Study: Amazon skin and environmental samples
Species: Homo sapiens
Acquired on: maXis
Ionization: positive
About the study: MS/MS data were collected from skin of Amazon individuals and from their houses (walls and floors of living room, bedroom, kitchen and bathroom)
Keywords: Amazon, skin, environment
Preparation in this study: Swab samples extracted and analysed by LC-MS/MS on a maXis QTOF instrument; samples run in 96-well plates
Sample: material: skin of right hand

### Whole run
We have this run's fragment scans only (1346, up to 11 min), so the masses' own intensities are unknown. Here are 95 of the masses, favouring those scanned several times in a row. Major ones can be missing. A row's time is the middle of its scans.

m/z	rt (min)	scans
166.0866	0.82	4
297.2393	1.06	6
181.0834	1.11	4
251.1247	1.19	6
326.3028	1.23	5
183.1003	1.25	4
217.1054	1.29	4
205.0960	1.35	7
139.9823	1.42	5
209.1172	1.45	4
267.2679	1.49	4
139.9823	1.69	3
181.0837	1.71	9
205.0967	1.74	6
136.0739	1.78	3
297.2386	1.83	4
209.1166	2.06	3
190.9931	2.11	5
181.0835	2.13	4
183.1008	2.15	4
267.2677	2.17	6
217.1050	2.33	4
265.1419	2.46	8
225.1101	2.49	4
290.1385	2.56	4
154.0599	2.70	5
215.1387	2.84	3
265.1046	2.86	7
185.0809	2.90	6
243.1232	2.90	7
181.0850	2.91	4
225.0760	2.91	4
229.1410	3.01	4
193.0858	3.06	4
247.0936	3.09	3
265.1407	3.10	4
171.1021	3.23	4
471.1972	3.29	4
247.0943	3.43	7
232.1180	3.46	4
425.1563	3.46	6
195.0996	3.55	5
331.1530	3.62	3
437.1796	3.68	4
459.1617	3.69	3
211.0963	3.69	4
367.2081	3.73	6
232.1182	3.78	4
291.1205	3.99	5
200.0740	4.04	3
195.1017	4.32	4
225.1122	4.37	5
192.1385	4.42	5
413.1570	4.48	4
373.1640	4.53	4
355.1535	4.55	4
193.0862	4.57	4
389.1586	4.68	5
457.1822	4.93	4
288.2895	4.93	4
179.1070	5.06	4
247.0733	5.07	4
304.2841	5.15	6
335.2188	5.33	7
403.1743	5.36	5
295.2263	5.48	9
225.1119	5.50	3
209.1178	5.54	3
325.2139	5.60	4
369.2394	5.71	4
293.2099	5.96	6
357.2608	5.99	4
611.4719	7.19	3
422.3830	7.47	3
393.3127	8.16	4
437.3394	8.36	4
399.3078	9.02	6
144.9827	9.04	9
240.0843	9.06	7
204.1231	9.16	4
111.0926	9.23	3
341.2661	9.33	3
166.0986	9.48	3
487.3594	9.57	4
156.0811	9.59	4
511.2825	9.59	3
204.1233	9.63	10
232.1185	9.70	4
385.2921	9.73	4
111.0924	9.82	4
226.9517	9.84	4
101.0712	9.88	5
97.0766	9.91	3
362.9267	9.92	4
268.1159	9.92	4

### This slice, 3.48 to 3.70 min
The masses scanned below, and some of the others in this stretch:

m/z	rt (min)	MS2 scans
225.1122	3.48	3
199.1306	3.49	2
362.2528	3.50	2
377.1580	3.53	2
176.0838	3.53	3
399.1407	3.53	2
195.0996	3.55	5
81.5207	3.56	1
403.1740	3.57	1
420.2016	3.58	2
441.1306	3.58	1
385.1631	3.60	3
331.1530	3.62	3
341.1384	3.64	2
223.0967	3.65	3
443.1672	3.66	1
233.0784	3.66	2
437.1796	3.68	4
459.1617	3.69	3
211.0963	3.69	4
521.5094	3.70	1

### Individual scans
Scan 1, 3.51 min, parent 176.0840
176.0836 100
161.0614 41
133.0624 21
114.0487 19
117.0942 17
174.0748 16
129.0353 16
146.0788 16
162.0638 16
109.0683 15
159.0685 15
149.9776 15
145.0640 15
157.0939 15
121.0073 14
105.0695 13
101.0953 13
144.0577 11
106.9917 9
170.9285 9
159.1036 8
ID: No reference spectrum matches. No formula scored well. Neutral losses: CH4O to 144.0577. Small ions: 105.0695 C8H9+.

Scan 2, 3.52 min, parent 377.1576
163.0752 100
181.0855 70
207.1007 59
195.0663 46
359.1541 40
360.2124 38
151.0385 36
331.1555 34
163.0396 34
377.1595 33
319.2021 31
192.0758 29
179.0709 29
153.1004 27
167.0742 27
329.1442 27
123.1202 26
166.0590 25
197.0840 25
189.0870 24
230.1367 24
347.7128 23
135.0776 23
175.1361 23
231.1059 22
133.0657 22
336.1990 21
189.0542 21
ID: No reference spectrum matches. No formula scored well.

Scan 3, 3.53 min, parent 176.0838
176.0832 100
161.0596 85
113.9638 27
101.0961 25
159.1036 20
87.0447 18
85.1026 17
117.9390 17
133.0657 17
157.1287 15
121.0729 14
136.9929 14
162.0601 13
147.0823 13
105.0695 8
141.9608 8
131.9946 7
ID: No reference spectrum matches. No formula scored well. Small ions: 105.0695 C8H9+.

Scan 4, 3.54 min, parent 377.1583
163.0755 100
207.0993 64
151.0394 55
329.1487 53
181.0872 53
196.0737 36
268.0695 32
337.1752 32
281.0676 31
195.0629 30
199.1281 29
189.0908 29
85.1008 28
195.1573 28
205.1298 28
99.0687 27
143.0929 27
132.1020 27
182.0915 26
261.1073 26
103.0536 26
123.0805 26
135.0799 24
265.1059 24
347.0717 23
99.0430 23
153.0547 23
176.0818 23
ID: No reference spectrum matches. No formula scored well. Small ions: 103.0536 C8H7+, 85.1008 C6H13+.

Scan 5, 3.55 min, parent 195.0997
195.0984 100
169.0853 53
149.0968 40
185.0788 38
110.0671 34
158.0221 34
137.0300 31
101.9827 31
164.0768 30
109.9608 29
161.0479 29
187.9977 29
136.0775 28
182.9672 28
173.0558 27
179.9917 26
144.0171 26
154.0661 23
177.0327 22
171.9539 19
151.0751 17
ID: Tentative composition C9H16NaO3+. A better scan would help confirm this. Some main peaks are unassigned, so the spectrum may be mixed.

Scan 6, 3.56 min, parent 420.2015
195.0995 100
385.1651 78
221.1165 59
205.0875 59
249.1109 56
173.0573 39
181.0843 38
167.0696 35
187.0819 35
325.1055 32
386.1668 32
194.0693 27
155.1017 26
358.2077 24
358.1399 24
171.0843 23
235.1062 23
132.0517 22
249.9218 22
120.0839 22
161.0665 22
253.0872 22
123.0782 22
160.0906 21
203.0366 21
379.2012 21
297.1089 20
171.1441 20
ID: Tentative composition C22H30NO7+.

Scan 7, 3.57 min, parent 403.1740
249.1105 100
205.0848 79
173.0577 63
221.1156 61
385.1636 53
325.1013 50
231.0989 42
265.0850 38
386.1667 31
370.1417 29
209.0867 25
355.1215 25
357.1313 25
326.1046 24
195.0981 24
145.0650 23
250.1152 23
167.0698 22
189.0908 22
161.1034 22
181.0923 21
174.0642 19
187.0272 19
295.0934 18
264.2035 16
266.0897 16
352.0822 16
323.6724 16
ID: Tentative composition C20H28NaO7+. Another ion of the same compound would help confirm this.
Fragment ions:
  m/z 145.0650 C10H9O+
  m/z 167.0698 C9H11O3+
  m/z 173.0577 C9H10NaO2+
  m/z 174.0642 C9H11NaO2+•
  m/z 189.0908 C12H13O2+
  m/z 195.0981 C9H16NaO3+
  m/z 221.1156 C11H18NaO3+
  m/z 231.0989 C12H16NaO3+
  m/z 249.1105 C12H18NaO4+
  m/z 265.0850 C17H13O3+
  m/z 357.1313 C18H22NaO6+
  m/z 385.1636 C20H26NaO6+

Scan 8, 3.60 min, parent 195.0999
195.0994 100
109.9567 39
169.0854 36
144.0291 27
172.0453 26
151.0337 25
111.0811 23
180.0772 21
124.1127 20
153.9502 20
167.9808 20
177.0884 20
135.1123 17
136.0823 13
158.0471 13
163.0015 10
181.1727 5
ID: Composition C9H16NaO3+; not identified further. Another ion of the same compound would help confirm this.

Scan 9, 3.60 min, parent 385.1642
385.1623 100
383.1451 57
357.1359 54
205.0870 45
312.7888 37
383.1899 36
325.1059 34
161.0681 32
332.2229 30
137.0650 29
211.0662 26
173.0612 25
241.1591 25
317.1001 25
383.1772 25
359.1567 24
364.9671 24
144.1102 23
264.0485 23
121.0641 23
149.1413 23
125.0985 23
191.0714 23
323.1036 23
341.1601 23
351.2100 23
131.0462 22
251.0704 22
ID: Tentative composition C20H26NaO6+. A better scan would help confirm this.

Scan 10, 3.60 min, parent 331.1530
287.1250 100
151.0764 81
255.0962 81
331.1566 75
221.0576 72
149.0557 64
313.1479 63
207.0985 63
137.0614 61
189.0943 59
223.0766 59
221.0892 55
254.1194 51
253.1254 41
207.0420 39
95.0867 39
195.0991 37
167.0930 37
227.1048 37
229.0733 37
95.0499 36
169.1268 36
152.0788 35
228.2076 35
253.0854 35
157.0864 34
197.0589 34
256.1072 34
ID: Tentative composition C19H23O5+. A better scan would help confirm this. Some main peaks are unassigned, so the spectrum may be mixed.

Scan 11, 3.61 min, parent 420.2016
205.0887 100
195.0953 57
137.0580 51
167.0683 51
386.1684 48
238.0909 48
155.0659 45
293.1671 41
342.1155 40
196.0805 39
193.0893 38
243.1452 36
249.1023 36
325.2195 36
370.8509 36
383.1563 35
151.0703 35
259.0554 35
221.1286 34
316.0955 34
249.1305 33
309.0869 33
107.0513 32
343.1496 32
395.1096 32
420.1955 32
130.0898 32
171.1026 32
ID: Tentative composition C22H30NO7+. A better scan would help confirm this. Some main peaks are unassigned, so the spectrum may be mixed.

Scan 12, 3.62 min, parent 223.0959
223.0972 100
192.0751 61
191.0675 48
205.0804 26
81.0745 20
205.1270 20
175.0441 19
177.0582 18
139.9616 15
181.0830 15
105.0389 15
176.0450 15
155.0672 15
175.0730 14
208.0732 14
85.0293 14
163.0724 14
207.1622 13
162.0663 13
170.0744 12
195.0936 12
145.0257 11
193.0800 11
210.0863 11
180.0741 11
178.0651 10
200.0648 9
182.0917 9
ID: Tentative composition C12H15O4+. Some main peaks are unassigned, so the spectrum may be mixed.

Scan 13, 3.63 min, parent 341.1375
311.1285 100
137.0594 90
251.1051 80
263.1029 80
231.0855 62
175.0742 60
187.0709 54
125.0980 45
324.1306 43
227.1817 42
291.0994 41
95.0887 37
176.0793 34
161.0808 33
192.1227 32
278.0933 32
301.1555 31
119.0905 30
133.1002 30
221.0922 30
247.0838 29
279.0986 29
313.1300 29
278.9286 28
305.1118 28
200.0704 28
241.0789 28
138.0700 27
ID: Composition C20H21O5+; not identified further. A better scan would help confirm this. Some main peaks are unassigned, so the spectrum may be mixed.

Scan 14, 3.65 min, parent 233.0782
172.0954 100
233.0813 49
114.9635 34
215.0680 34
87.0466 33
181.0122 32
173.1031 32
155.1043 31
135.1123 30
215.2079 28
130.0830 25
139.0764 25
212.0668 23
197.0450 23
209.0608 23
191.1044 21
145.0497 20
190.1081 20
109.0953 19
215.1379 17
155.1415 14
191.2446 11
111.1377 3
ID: Composition C11H14NaO4+; not identified further. Another ion of the same compound would help confirm this. Some main peaks are unassigned, so the spectrum may be mixed.

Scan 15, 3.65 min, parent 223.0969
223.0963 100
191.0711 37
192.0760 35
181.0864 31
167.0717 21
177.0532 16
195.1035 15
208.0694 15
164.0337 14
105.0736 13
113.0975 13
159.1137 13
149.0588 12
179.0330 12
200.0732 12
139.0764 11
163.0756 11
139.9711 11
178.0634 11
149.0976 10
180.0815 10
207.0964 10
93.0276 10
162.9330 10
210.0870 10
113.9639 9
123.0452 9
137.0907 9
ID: Composition C12H15O4+; not identified further. A better scan would help confirm this.

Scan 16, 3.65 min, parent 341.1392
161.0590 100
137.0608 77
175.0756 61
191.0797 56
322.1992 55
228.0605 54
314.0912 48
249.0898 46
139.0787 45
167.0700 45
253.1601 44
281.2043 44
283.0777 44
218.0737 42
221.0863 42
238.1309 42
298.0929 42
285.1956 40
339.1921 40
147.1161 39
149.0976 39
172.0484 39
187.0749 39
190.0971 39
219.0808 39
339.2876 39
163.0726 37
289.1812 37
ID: Composition C20H21O5+; not identified further. Some main peaks are unassigned, so the spectrum may be mixed.

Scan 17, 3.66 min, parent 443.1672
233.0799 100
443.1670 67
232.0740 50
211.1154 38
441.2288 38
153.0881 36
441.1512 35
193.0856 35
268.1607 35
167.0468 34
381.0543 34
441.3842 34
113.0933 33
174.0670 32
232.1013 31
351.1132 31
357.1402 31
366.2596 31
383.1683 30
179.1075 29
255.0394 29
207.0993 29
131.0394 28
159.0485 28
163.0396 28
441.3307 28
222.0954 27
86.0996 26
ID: Tentative composition C22H28NaO8+.

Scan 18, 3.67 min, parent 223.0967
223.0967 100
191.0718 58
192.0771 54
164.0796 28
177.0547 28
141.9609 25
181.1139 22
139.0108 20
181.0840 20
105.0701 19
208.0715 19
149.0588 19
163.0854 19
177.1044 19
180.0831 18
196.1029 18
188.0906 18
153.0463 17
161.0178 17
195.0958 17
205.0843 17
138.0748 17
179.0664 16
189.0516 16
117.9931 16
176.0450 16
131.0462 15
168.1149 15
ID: Composition C12H15O4+; not identified further. Some main peaks are unassigned, so the spectrum may be mixed.

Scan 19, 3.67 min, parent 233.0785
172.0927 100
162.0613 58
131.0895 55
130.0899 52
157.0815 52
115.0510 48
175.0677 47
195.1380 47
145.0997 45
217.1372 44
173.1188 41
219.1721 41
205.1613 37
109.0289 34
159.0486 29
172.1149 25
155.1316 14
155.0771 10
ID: Tentative composition C11H14NaO4+. Another ion of the same compound would help confirm this. Some main peaks are unassigned, so the spectrum may be mixed.

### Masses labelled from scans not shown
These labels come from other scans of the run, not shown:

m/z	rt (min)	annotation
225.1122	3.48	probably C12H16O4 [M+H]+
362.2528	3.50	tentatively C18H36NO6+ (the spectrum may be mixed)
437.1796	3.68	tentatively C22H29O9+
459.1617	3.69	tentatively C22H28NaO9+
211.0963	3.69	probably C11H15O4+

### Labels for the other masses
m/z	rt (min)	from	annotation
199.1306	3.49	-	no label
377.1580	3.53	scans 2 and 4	no label
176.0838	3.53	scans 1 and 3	no label
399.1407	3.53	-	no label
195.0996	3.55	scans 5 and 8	tentatively C9H16NaO3+ (the spectrum may be mixed)
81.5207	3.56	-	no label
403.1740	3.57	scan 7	tentatively C20H28NaO7+
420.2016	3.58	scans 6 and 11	tentatively C22H30NO7+
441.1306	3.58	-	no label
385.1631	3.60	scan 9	tentatively C20H26NaO6+
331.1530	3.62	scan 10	tentatively C19H23O5+ (the spectrum may be mixed)
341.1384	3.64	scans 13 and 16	probably C20H21O5+ (the spectrum may be mixed)
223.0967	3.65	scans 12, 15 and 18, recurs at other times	tentatively C12H15O4+ (the spectrum may be mixed) (perhaps background, or a peak's tail)
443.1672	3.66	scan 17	tentatively C22H28NaO8+
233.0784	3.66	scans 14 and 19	probably C11H14NaO4+ (the spectrum may be mixed)
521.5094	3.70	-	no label